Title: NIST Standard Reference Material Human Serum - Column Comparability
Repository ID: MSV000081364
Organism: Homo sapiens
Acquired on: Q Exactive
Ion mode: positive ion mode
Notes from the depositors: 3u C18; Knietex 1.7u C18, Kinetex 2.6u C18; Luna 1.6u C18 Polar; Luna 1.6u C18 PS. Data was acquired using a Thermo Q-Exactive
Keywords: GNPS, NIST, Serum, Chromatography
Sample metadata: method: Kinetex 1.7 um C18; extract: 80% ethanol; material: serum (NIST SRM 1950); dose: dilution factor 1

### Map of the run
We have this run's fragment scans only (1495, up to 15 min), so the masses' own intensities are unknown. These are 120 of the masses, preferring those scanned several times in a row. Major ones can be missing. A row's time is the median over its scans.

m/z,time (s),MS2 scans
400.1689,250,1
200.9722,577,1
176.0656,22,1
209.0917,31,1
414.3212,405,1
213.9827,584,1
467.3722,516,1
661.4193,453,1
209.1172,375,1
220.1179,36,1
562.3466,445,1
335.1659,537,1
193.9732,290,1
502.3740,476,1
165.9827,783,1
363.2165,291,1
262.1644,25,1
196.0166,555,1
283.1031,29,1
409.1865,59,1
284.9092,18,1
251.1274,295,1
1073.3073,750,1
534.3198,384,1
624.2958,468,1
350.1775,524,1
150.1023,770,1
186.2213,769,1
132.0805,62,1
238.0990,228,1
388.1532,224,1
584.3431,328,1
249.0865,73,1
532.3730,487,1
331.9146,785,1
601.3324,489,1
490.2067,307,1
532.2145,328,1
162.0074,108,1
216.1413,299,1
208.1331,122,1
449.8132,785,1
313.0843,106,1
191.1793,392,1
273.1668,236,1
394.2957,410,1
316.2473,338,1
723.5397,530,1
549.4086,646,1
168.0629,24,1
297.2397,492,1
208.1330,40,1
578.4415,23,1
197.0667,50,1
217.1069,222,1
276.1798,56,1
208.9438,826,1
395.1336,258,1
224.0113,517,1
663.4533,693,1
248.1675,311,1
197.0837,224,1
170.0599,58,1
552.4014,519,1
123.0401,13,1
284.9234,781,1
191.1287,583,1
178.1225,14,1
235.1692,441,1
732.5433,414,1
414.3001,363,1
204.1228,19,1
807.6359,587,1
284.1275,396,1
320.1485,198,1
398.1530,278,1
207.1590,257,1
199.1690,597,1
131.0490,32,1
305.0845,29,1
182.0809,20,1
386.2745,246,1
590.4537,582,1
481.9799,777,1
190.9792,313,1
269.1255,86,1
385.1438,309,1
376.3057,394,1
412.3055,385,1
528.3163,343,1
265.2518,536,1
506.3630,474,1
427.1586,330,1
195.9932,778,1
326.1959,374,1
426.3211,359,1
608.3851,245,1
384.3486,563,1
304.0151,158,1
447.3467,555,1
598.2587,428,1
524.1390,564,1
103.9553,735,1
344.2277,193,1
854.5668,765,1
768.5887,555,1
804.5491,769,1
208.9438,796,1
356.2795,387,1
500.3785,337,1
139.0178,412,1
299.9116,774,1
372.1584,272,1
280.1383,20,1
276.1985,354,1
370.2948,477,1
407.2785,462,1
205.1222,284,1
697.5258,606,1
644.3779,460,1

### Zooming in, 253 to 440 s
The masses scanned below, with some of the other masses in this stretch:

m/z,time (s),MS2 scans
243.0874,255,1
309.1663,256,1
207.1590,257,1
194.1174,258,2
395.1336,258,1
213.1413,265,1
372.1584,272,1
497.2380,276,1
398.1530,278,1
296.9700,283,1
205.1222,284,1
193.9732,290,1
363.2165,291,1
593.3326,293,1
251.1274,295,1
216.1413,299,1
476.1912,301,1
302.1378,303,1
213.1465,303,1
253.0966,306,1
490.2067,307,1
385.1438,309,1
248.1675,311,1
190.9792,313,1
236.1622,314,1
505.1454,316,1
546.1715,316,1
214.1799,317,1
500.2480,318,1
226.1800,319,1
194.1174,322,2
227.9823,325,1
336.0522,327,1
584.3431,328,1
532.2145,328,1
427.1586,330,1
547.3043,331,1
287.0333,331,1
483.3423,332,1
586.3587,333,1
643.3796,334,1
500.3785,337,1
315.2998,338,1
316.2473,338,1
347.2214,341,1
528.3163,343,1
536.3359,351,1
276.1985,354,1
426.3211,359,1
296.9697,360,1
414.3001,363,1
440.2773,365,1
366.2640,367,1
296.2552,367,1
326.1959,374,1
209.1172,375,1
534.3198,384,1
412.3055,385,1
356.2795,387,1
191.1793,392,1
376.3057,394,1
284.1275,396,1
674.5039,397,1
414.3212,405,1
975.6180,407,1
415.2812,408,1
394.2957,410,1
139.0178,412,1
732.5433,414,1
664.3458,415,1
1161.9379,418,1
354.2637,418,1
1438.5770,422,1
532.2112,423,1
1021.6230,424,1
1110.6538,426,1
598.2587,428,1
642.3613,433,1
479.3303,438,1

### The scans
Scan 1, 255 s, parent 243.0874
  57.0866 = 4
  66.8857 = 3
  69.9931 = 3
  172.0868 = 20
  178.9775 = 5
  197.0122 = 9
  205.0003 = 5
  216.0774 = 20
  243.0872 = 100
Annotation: Losses from the precursor: HCN to 216.0774. Fragment formulas: 216.0774 C11H10N3O2+, 172.0868 C10H10N3+. [M+H]+ of C12H10N4O2, probably lumichrome, Cc1cc2nc3[nH]c(=O)[nH]c(=O)c3nc2cc1C.
Candidates for C12H10N4O2 [M+H]+, with the chance of each: lumichrome, Cc1cc2nc3[nH]c(=O)[nH]c(=O)c3nc2cc1C (0.88); none of these (0.12)

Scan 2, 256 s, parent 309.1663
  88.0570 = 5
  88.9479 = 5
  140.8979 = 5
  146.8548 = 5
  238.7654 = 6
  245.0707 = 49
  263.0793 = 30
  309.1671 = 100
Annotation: Best ion formula, uncertain: C15H26NaO5+. This ion alone may not settle the call.

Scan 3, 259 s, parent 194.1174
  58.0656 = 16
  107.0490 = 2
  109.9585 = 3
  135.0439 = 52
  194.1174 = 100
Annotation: Losses from the precursor: C3H9N to 135.0439. Assigned product ions: 135.0439 C8H7O2+, 107.0490 C7H7O+, 58.0656 C3H8N+. C11H16NO2+; most likely C11H16NO2 as [M]+. No structure assigned.
Candidates for C11H16NO2 [M]+, with the chance of each: (4-carboxyphenyl)methyl-trimethylazanium, C[N+](C)(C)Cc1ccc(C(=O)O)cc1 (0.56); (3-carboxyphenyl)methyl-trimethylazanium, C[N+](C)(C)Cc1cccc(C(=O)O)c1 (0.06); none of these (0.38)

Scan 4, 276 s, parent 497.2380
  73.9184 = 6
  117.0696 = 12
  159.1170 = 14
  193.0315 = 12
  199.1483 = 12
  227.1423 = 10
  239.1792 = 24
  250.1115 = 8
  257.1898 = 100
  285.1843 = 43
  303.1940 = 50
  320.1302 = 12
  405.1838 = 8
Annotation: Fragment formulas: 285.1843 C19H25O2+, 257.1898 C18H25O+, 239.1792 C18H23+, 199.1483 C15H19+, 159.1170 C12H15+, 117.0696 C9H9+. C25H37O10+; most likely C25H36O10 as [M+H]+. No structure assigned.

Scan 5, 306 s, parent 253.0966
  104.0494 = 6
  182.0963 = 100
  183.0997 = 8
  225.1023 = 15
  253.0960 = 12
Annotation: Losses from the precursor: CO to 225.1023. Assigned product ions: 225.1023 C14H13N2O+, 182.0963 C13H12N+. [M+H]+ of C15H12N2O2, probably phenytoin, O=C1NC(=O)C(c2ccccc2)(c2ccccc2)N1. Class: Azolidines.
Candidates for C15H12N2O2 [M+H]+, with the chance of each: phenytoin, O=C1NC(=O)C(c2ccccc2)(c2ccccc2)N1 (0.74); 5-imino-4,4-diphenyl-1,3-oxazolidin-2-one, N=C1OC(=O)NC1(c1ccccc1)c1ccccc1 (0.07); 5,5-diphenylpyrazolidine-3,4-dione, O=C1NNC(c2ccccc2)(c2ccccc2)C1=O (0.06); 6,6-diphenyl-4H-1,3,4-oxadiazin-5-one, O=C1NN=COC1(c1ccccc1)c1ccccc1 (0.04); none of these (0.09)

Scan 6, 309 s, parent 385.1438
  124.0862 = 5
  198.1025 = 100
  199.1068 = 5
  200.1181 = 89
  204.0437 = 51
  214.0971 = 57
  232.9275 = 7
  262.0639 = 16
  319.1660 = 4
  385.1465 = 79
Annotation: Unassigned.

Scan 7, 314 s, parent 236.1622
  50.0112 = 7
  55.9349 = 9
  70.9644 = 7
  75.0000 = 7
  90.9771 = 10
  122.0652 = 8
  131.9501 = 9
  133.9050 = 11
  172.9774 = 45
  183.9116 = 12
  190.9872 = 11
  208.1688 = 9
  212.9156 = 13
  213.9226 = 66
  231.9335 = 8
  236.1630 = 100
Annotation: Reads as inorganic or metal-containing ion. A better scan would help confirm this.

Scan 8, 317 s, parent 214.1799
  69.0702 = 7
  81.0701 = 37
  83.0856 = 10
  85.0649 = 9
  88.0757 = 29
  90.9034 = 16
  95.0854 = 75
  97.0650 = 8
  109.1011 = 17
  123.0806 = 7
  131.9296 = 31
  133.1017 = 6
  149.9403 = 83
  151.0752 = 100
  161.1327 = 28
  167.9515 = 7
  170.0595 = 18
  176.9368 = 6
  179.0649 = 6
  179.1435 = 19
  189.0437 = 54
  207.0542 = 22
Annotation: Losses from the precursor: H2O + NH3 to 179.1435. Peaks explained: 161.1327 C12H17+, 95.0854 C7H11+, 88.0757 C4H10NO+, 81.0701 C6H9+. Best ion formula, uncertain: C12H24NO2+. Some main peaks are unassigned, so the spectrum may be mixed.

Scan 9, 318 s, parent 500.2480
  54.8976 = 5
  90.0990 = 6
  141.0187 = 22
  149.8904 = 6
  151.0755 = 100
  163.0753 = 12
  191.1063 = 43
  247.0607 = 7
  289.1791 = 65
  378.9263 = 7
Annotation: Fragments: 289.1791 C18H25O3+, 151.0755 C9H11O2+. C24H38NO10+; most likely C24H34O10 as [M+NH4]+. No structure assigned.

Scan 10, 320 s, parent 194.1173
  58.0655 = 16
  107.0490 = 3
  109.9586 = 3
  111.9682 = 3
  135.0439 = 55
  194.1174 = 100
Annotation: Losses from the precursor: C3H9N to 135.0439. Peaks explained: 135.0439 C8H7O2+, 58.0655 C3H8N+. C11H16NO2+; most likely C11H16NO2 as [M]+. No structure assigned.
Candidates for C11H16NO2 [M]+, with the chance of each: (4-carboxyphenyl)methyl-trimethylazanium, C[N+](C)(C)Cc1ccc(C(=O)O)cc1 (0.56); (3-carboxyphenyl)methyl-trimethylazanium, C[N+](C)(C)Cc1cccc(C(=O)O)c1 (0.06); none of these (0.38)

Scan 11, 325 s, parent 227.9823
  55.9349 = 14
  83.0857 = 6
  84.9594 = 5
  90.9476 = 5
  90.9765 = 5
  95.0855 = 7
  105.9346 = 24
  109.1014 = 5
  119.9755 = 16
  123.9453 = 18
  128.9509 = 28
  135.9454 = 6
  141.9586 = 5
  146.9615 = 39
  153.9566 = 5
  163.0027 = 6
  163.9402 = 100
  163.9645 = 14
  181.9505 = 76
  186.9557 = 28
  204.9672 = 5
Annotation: Reads as inorganic or metal-containing ion.

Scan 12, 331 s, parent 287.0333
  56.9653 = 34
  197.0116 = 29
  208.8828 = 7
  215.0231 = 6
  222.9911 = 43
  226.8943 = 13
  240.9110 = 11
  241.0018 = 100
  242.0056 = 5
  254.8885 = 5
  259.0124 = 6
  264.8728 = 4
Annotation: Reads as metal adduct ion.

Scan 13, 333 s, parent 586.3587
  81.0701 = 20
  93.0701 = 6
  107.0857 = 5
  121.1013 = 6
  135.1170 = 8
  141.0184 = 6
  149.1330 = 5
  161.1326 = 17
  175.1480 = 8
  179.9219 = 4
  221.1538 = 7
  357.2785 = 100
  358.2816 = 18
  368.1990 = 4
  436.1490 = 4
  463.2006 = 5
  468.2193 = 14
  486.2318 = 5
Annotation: Peaks explained: 357.2785 C24H37O2+, 221.1538 C14H21O2+, 175.1480 C13H19+, 161.1326 C12H17+, 135.1170 C10H15+, 81.0701 C6H9+. Tentatively hyodeoxycholate 6-O-(beta-glucuronate), CC(CCC(=O)O)C1CCC2C3CC(OC4OC(C(=O)O)C(O)C(O)C4O)C4CC(O)CCC4(C)C3CCC12C or a related isomer (C30H48O10, [M+NH4]+). Class: Steroids and steroid derivatives.
Candidates for C30H48O10 [M+NH4]+, with the chance of each: hyodeoxycholate 6-O-(beta-glucuronate), CC(CCC(=O)O)C1CCC2C3CC(OC4OC(C(=O)O)C(O)C(O)C4O)C4CC(O)CCC4(C)C3CCC12C (0.24); chenodeoxycholoyl-24-O-(beta-glucuronate), CC(CCC(=O)OC1OC(C(=O)O)C(O)C(O)C1O)C1CCC2C3C(O)CC4CC(O)CCC4(C)C3CCC12C (0.10); hyodeoxycholoyl-24-O-(beta-glucuronate), CC(CCC(=O)OC1OC(C(=O)O)C(O)C(O)C1O)C1CCC2C3CC(O)C4CC(O)CCC4(C)C3CCC12C (0.06); deoxycholic acid 3-glucuronide, CC(CCC(=O)O)C1CCC2C3CCC4CC(OC5OC(C(=O)O)C(O)C(O)C5O)CCC4(C)C3CC(O)C12C (0.06); none of these (0.54)

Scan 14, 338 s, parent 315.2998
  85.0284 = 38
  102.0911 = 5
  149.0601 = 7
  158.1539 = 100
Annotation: Possibly a dimer of the ion at 158.1539. Formula candidates: C18H39N2O2+ 0.75. The first would be C18H38N2O2 as [M+H]+. Assuming C18H39N2O2+: assigned product ions: 158.1539 C9H20NO+, 102.0911 C5H12NO+, 85.0284 C4H5O2+.

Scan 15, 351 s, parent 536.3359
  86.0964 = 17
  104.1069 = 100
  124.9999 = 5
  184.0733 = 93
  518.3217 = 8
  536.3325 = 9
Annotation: Tentatively the lipid LPC 18:2;O (C26H50NO8P, [M+H]+).

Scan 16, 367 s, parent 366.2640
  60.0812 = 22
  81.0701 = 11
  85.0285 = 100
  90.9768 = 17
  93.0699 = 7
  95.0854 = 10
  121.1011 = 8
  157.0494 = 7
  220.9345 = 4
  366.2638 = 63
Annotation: Assigned product ions: 95.0854 C7H11+, 85.0285 C4H5O2+, 81.0701 C6H9+, 60.0812 C3H10N+. Tentatively the lipid CAR 14:3 (C21H35NO4, [M+H]+).

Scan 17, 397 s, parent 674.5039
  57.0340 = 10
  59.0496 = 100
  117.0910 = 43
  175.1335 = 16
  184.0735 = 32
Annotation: By mass alone: 117.0910 C6H13O2+, 59.0496 C3H7O+, 57.0340 C3H5O+.

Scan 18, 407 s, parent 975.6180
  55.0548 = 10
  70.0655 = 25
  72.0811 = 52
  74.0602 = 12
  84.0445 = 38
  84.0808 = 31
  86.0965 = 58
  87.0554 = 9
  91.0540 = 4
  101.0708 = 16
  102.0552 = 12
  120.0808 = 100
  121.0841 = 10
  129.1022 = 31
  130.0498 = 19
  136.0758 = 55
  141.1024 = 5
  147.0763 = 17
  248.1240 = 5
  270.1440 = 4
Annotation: By mass alone: 136.0758 C8H10NO+, 120.0808 C8H10N+, 86.0965 C5H12N+, 84.0445 C4H6NO+, 72.0811 C4H10N+.

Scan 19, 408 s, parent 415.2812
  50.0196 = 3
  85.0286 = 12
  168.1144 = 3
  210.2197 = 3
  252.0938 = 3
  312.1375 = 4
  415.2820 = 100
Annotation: Best ion formula, uncertain: C24H40NaO4+. A better scan would help confirm this.

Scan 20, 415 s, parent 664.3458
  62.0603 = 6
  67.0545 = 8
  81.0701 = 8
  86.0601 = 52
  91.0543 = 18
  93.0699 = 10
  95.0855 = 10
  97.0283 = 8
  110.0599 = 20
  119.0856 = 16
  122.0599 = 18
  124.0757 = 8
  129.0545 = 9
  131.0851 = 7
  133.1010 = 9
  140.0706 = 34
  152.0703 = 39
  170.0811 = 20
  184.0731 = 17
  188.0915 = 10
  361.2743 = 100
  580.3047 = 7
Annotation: Assigned ions: 361.2743 C23H37O3+, 170.0811 C8H12NO3+, 152.0703 C8H10NO2+, 140.0706 C7H10NO2+, 110.0599 C6H8NO+, 86.0601 C4H8NO+. C31H55NO12P+; most likely C31H54NO12P as [M+H]+. No structure assigned.
Candidates for C31H54NO12P [M+H]+, with the chance of each: CCCCCC=CCC=CCC=CCC=CCCCC(=O)OC(CO)COP(=O)(O)OCCNCC1(O)OCC(O)C(O)C1O (in silico) (0.14); CCCCCC=CCC=CCC=CCC=CCCCC(=O)OCC(O)COP(=O)(O)OCCNCC1(O)OCC(O)C(O)C1O (in silico) (0.08); none of these (0.78)

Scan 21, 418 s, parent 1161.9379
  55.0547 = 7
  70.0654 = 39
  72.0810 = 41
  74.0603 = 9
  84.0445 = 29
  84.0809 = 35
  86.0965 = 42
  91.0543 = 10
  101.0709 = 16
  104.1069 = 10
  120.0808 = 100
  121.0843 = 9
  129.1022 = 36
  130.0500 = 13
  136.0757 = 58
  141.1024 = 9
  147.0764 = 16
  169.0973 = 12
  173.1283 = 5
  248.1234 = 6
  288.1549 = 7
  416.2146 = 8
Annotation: By mass alone: 136.0757 C8H10NO+, 120.0808 C8H10N+, 86.0965 C5H12N+, 72.0810 C4H10N+, 70.0654 C4H8N+.

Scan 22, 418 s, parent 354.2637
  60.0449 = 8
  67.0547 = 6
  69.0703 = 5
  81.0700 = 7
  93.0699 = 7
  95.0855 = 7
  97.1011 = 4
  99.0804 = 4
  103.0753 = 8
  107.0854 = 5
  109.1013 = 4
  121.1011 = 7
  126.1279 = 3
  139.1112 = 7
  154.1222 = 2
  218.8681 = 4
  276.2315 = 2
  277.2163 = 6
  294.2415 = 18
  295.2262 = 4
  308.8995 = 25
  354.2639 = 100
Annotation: Peaks explained: 294.2415 C18H32NO2+, 103.0753 C5H11O2+, 93.0699 C7H9+, 60.0449 C2H6NO+. The ion is C20H36NO4+.

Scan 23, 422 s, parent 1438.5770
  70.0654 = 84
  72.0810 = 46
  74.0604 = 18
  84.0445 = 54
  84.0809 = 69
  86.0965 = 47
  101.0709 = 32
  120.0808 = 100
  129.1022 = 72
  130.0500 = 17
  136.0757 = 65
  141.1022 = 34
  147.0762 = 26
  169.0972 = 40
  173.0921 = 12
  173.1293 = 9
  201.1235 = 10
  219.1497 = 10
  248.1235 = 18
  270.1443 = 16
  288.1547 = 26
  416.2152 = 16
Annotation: By mass alone: 136.0757 C8H10NO+, 129.1022 C6H13N2O+, 120.0808 C8H10N+, 84.0809 C5H10N+, 70.0654 C4H8N+.

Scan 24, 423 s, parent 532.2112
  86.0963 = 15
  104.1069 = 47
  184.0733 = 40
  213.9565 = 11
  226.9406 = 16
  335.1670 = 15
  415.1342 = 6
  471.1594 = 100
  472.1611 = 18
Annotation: By mass alone: 104.1069 C5H14NO+, 86.0963 C5H12N+.

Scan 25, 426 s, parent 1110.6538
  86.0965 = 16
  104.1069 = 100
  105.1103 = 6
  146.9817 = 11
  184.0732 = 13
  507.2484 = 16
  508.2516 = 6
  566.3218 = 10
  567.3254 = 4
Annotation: By mass alone: 104.1069 C5H14NO+, 86.0965 C5H12N+.

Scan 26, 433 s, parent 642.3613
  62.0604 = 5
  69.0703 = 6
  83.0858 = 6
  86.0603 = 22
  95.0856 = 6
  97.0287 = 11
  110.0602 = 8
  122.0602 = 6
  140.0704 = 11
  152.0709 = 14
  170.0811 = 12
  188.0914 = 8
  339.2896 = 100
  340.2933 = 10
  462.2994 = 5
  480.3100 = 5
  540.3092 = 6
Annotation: By mass alone: 170.0811 C8H12NO3+, 152.0709 C8H10NO2+, 140.0704 C7H10NO2+, 97.0287 C5H5O2+, 86.0603 C4H8NO+. Formula candidates: C36H52NO9+ 0.11.

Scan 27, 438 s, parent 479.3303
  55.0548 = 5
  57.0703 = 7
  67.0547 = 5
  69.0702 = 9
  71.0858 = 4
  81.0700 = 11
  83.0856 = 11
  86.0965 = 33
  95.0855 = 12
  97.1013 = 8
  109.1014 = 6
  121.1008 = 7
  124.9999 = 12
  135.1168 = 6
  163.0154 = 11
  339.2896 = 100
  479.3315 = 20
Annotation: By mass alone: 95.0855 C7H11+, 86.0965 C5H12N+, 83.0856 C6H11+, 81.0700 C6H9+, 69.0702 C5H9+.

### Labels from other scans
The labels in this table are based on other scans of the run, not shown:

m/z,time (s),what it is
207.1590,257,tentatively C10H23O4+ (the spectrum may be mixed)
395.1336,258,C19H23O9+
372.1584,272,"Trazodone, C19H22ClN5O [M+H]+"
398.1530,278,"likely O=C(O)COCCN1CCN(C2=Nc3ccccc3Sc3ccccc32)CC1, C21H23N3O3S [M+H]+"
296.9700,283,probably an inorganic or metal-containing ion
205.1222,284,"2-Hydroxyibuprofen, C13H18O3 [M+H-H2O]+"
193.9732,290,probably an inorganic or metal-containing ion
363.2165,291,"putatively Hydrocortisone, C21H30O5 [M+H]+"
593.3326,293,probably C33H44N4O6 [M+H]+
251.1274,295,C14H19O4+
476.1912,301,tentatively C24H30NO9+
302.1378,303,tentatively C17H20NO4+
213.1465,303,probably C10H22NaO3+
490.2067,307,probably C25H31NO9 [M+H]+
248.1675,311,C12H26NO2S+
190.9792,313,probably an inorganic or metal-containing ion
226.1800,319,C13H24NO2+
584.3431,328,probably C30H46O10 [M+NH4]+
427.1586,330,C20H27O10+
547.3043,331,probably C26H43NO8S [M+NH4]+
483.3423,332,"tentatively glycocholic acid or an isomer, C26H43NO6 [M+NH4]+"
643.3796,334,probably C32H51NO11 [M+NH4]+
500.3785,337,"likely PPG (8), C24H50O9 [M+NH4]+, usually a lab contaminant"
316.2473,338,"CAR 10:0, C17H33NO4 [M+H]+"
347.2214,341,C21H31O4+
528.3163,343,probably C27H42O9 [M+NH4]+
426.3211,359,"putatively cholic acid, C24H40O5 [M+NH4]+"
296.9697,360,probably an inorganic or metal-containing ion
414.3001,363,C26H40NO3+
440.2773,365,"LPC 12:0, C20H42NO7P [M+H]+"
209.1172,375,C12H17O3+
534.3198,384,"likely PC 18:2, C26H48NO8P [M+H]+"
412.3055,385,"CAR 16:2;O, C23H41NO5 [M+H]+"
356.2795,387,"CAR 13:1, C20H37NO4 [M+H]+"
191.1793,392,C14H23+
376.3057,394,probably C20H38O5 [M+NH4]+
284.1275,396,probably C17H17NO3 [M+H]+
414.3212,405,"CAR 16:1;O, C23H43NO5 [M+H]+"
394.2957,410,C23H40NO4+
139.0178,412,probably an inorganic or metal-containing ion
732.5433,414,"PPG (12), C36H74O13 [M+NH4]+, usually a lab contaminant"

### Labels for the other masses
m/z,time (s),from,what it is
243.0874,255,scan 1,"likely lumichrome, C12H10N4O2 [M+H]+"
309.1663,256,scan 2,tentatively C15H26NaO5+
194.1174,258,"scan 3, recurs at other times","probably C11H16NO2 [M]+ (perhaps background, or a peak's tail)"
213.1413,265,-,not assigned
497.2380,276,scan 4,probably C25H36O10 [M+H]+
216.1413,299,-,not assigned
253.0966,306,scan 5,"likely phenytoin, C15H12N2O2 [M+H]+"
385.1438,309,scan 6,not assigned
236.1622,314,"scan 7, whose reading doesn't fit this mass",not assigned
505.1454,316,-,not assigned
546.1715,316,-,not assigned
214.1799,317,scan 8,tentatively C12H24NO2+ (the spectrum may be mixed)
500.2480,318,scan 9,probably C24H34O10 [M+NH4]+
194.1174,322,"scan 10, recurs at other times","probably C11H16NO2 [M]+ (perhaps background, or a peak's tail)"
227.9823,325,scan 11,probably an inorganic or metal-containing ion
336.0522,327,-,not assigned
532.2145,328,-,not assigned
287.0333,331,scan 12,probably a metal adduct ion
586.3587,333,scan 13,"tentatively hyodeoxycholate 6-O-(beta-glucuronate) or an isomer, C30H48O10 [M+NH4]+"
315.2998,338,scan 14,not assigned
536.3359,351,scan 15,"tentatively LPC 18:2;O, C26H50NO8P [M+H]+"
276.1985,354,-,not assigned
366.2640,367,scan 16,"tentatively CAR 14:3, C21H35NO4 [M+H]+"
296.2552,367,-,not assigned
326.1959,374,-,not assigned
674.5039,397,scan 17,not assigned
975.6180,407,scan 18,not assigned
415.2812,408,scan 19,tentatively C24H40NaO4+
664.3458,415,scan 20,probably C31H54NO12P [M+H]+
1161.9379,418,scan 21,not assigned
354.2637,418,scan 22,C20H36NO4+
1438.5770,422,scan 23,not assigned
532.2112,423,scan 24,not assigned
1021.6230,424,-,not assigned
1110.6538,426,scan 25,not assigned
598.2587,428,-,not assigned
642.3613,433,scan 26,not assigned
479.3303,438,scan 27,not assigned